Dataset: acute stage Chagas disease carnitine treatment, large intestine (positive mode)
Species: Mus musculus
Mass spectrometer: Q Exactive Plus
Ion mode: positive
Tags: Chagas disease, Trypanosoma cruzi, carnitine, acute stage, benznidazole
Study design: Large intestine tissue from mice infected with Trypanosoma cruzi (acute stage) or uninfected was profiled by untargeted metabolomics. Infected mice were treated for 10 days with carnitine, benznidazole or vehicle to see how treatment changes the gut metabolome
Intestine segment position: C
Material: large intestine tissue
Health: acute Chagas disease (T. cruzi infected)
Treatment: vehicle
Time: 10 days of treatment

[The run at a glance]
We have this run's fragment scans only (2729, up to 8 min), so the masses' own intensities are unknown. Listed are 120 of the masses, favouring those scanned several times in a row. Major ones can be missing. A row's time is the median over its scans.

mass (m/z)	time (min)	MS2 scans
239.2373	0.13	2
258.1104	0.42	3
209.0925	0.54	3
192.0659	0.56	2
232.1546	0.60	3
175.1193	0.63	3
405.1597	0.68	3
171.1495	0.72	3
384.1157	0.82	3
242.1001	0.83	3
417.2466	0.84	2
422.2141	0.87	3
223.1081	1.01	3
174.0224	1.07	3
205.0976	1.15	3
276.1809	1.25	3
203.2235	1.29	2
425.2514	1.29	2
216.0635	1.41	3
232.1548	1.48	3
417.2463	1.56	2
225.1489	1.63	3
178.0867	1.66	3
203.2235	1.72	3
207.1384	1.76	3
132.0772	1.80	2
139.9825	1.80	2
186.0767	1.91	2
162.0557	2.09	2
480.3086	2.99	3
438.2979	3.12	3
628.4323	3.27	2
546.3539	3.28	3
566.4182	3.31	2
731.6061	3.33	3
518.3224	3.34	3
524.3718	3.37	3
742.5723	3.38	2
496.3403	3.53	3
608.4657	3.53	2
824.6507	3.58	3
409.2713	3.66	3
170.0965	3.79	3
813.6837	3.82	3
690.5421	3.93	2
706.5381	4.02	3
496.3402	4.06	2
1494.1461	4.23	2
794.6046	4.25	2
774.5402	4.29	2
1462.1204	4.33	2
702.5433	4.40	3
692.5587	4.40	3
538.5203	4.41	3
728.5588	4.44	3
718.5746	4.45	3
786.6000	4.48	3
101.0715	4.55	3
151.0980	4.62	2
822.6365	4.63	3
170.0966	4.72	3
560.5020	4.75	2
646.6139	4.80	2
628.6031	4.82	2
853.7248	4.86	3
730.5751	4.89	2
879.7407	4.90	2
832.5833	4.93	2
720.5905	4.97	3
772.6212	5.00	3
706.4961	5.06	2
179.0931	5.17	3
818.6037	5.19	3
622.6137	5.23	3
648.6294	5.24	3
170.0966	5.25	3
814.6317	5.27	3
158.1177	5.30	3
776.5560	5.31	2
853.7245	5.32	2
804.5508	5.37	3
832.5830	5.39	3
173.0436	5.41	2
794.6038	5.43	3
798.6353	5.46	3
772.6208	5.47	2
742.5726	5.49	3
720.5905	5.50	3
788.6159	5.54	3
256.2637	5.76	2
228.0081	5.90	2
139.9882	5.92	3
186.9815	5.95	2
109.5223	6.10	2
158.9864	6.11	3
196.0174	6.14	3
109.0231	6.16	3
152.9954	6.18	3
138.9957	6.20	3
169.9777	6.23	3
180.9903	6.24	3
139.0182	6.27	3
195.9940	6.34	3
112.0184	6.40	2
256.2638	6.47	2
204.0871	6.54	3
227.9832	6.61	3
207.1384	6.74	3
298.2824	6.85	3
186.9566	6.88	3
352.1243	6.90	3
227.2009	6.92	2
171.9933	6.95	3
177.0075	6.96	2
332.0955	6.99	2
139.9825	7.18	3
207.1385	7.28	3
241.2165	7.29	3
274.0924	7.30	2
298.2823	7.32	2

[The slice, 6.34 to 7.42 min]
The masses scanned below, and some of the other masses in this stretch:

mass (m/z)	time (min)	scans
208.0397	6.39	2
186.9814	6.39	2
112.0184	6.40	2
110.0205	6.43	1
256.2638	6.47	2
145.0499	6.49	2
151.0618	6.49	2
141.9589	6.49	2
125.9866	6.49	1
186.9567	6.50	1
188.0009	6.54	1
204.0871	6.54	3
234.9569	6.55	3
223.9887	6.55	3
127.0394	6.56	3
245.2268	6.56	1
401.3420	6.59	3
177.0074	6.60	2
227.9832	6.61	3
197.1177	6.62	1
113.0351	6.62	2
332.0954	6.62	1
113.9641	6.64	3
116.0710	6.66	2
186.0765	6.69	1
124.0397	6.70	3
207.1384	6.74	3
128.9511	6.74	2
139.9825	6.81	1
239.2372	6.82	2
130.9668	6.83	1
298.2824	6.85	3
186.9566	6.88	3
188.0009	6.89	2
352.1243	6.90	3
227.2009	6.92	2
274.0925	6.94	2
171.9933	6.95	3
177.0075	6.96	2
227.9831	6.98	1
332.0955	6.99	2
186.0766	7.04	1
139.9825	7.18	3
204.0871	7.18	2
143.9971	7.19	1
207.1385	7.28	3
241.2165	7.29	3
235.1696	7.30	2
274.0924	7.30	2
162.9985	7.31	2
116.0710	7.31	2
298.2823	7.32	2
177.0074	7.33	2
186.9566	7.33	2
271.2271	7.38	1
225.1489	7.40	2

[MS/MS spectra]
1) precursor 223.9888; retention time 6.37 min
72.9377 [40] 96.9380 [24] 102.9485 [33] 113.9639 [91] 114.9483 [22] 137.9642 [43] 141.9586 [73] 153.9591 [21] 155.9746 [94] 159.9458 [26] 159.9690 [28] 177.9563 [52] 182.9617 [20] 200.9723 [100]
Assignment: Likely inorganic or metal-containing ion. (p = 0.80)

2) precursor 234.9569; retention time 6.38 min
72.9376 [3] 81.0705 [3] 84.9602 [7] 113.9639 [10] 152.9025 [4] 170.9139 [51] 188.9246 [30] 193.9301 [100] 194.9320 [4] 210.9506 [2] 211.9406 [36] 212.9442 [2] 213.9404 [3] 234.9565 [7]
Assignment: Likely inorganic or metal-containing ion. (p = 0.80)

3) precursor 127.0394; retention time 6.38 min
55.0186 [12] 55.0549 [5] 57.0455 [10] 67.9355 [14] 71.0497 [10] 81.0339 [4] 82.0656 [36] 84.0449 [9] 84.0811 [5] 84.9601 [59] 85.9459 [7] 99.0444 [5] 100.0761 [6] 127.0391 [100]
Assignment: Ion formula probably C6H7O3+. This ion alone may not settle the call.

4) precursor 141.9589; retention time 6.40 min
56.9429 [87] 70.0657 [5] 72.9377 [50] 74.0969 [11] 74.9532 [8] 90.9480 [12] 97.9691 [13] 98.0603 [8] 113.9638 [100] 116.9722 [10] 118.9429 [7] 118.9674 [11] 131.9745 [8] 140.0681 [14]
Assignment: Reads as iron adduct ion (FeC3H4NO2+). (p = 0.97)

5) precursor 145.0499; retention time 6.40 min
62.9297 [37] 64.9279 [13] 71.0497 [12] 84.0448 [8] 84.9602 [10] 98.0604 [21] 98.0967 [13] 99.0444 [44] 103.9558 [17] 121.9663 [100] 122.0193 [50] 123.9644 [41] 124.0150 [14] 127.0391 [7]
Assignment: The ion is C6H9O4+. Much of the strong signal is not assigned to this ion.

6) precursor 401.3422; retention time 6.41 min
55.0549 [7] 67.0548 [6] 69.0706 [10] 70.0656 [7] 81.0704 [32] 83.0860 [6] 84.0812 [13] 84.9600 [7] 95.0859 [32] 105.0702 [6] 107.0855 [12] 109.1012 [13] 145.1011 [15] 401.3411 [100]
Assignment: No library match. Formula: undetermined. Fragments with one fitting formula: 145.1011 C11H13+, 109.1012 C8H13+, 107.0855 C8H11+, 105.0702 C8H9+, 95.0859 C7H11+, 84.0812 C5H10N+, 83.0860 C6H11+, 81.0704 C6H9+, 70.0656 C4H8N+, 69.0706 C5H9+, 67.0548 C5H7+, 55.0549 C4H7+. Possible markers: 84.0812 (lysine or pipecolate immonium), 70.0656 (proline immonium).

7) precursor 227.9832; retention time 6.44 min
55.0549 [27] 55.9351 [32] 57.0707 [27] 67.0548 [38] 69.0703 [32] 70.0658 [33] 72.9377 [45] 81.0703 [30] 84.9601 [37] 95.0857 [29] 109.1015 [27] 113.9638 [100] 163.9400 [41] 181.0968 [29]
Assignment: Reads as iron adduct ion (FeC6H8N2O4+). This scan alone may not settle the call. (p = 0.80)

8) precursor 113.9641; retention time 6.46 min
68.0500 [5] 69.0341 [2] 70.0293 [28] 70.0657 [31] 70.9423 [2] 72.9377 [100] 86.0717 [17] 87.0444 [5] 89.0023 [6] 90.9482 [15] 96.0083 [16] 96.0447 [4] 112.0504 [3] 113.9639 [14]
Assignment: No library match. Formula: undetermined.

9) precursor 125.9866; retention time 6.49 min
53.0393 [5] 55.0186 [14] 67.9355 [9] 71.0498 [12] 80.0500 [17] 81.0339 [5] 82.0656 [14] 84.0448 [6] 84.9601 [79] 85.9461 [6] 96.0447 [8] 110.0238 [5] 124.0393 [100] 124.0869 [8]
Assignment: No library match. Formula: undetermined.

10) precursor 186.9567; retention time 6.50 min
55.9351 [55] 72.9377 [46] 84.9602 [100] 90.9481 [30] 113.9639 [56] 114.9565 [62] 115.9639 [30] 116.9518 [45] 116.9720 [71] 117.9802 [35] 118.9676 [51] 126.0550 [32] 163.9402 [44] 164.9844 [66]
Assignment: Likely inorganic or metal-containing ion. (p = 0.80)

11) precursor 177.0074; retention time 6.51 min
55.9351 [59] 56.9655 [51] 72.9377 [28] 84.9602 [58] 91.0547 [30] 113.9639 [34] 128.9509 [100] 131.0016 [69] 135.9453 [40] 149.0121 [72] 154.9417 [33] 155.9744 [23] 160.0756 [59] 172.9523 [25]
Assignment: Reads as iron adduct ion (FeC2H9N4O2+). (p = 0.87)

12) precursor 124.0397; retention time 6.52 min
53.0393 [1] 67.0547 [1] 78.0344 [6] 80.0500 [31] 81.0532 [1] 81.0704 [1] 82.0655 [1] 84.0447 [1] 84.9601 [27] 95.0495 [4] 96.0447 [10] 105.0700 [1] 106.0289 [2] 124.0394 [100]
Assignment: Likely nicotinic acid, O=C(O)c1cccnc1 or a close isomer (C6H5NO2, [M+H]+). (p = 0.72). Class: Pyridines and derivatives.
Assigned peaks: 53.0393 C4H5+ loss of C2HNO2; 78.0344 C5H4N+ loss of CH2O2; 80.0500 C5H6N+ loss of CO2; 96.0447 C5H6NO+ loss of CO; 106.0289 C6H4NO+ loss of H2O; 124.0394 C6H6NO2+ (precursor)
Chance of each structure for C6H5NO2 [M+H]+: nicotinic acid, O=C(O)c1cccnc1 (45%); other (55%)

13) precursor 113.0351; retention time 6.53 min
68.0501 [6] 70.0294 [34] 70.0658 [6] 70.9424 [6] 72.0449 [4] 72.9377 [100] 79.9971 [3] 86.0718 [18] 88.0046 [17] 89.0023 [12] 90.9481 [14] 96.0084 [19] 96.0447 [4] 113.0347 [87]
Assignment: The ion is C4H5N2O2+. This scan alone may not settle the call. Much of the strong signal is not assigned to this ion.

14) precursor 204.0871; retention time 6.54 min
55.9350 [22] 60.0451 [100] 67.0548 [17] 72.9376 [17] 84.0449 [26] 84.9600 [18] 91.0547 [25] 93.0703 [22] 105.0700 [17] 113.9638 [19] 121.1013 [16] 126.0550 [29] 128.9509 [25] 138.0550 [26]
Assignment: Ion formula probably C8H14NO5+. (p = 0.79).
Assigned peaks: 60.0451 C2H6NO+ loss of C6H8O4; 67.0548 C5H7+ loss of C3H7NO5; 84.0449 C4H6NO+ loss of C4H8O4; 91.0547 C7H7+; 93.0703 C7H9+ loss of CH5NO5; 126.0550 C6H8NO2+ loss of C2H6O3; 138.0550 C7H8NO2+
Chance of each structure for C8H13NO5 [M+H]+: 2-Acetamidoglucal, CC(=O)NC1=COC(CO)C(O)C1O (6%); CC1=NC2C(O1)OC(CO)C(O)C2O (4%); other (90%)

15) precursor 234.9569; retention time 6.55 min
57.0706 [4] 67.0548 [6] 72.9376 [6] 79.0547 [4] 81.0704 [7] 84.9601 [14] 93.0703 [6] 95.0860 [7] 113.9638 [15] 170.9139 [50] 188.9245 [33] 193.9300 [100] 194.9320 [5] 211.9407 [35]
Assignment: Likely inorganic or metal-containing ion. (p = 0.80)

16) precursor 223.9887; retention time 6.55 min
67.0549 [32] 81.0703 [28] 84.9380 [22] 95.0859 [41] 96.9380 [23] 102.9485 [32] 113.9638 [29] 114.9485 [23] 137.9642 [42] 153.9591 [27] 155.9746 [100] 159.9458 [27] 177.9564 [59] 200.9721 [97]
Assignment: Likely inorganic or metal-containing ion. This scan alone may not settle the call. (p = 0.78)

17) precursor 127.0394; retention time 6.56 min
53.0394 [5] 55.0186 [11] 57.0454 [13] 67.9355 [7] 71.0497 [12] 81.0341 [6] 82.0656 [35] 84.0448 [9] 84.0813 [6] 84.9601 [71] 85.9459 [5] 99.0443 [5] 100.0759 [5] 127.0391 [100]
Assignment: The ion is C6H7O3+. This ion alone may not settle the call.

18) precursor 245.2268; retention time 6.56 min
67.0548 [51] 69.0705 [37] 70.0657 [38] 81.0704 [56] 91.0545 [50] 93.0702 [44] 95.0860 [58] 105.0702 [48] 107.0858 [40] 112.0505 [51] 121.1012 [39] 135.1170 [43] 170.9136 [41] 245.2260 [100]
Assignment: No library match. Formula: undetermined. Fragments with one fitting formula: 135.1170 C10H15+, 121.1012 C9H13+, 107.0858 C8H11+, 105.0702 C8H9+, 95.0860 C7H11+, 93.0702 C7H9+, 91.0545 C7H7+, 81.0704 C6H9+, 69.0705 C5H9+, 67.0548 C5H7+. Possible markers: 91.0545 (benzyl or tropylium).

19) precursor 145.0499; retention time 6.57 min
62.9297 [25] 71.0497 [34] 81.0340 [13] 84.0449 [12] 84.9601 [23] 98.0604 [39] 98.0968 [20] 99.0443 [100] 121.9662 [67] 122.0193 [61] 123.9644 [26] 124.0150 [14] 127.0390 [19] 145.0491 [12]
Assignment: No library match. Formula: undetermined. Losses from the precursor: H2O to 127.0390, CH2O2 to 99.0443, CH2O2 + H2O to 81.0340, C2H2O3 to 71.0497. Fragments with one fitting formula: 99.0443 C5H7O2+, 84.0449 C4H6NO+, 81.0340 C5H5O+, 71.0497 C4H7O+.

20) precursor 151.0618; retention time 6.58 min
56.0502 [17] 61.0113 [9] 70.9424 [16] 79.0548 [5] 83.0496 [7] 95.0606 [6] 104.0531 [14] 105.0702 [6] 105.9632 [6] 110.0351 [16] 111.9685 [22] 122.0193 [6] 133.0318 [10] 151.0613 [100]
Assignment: Ion formula probably C6H7N4O+.

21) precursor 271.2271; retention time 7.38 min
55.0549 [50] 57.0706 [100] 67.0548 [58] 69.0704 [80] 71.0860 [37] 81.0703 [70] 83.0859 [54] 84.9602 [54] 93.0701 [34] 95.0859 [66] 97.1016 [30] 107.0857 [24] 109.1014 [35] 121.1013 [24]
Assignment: Ion formula probably C16H31O3+. (p = 0.50).
Assigned peaks: 55.0549 C4H7+; 57.0706 C4H9+; 67.0548 C5H7+; 69.0704 C5H9+; 71.0860 C5H11+; 81.0703 C6H9+ loss of C10H22O3; 83.0859 C6H11+ loss of C10H20O3; 93.0701 C7H9+; 95.0859 C7H11+ loss of C9H20O3; 97.1016 C7H13+ loss of C9H18O3; 107.0857 C8H11+; 109.1014 C8H13+ loss of C8H18O3; 121.1013 C9H13+

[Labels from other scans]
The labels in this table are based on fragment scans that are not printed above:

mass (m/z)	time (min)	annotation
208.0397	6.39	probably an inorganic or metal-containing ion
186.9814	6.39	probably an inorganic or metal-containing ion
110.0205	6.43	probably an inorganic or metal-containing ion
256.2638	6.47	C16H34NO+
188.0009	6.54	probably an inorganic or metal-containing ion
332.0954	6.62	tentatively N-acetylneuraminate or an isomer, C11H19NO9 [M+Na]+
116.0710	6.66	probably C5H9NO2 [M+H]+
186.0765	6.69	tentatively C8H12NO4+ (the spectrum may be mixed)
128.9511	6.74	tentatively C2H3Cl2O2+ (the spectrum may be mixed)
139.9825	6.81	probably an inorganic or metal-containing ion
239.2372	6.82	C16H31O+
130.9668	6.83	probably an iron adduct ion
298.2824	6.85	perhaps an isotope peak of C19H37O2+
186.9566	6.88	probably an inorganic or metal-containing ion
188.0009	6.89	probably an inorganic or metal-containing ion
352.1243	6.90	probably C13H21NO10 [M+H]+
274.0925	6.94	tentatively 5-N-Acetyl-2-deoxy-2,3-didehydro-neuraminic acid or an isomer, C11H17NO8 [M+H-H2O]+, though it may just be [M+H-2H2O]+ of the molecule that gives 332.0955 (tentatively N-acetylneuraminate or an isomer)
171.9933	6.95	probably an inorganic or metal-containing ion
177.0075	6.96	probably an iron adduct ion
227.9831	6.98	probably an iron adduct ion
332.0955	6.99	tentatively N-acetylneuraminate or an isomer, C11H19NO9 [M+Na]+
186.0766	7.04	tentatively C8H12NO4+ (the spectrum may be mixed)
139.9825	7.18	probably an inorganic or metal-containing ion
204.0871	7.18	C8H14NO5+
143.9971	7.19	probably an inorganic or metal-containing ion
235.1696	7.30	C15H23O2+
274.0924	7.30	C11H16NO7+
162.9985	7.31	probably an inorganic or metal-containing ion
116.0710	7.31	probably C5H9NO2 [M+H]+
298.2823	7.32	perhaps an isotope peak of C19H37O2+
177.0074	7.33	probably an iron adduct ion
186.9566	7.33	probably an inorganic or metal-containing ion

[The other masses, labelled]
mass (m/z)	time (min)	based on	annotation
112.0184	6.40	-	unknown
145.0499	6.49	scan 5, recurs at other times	probably C6H9O4+ (the spectrum may be mixed) (perhaps background, or a peak's tail)
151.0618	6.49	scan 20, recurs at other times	tentatively C6H7N4O+ (perhaps background, or a peak's tail)
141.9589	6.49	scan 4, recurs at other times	probably an iron adduct ion (perhaps background, or a peak's tail)
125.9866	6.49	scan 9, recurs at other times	unknown (perhaps background, or a peak's tail)
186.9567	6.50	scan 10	probably an inorganic or metal-containing ion
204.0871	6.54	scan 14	tentatively C8H14NO5+
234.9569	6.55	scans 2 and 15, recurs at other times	probably an inorganic or metal-containing ion (perhaps background, or a peak's tail)
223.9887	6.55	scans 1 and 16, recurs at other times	probably an inorganic or metal-containing ion (perhaps background, or a peak's tail)
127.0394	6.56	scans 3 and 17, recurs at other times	tentatively C6H7O3+ (perhaps background, or a peak's tail)
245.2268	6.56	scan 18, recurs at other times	unknown (perhaps background, or a peak's tail)
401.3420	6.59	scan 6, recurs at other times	unknown (perhaps background, or a peak's tail)
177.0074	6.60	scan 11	probably an iron adduct ion
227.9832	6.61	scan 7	probably an iron adduct ion
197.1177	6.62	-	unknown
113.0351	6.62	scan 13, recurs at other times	probably C4H5N2O2+ (the spectrum may be mixed) (perhaps background, or a peak's tail)
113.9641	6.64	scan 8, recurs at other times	unknown (perhaps background, or a peak's tail)
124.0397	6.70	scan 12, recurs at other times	likely nicotinic acid or an isomer, C6H5NO2 [M+H]+ (perhaps background, or a peak's tail)
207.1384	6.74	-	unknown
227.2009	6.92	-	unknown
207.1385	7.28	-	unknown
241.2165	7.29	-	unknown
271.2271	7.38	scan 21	tentatively C16H31O3+
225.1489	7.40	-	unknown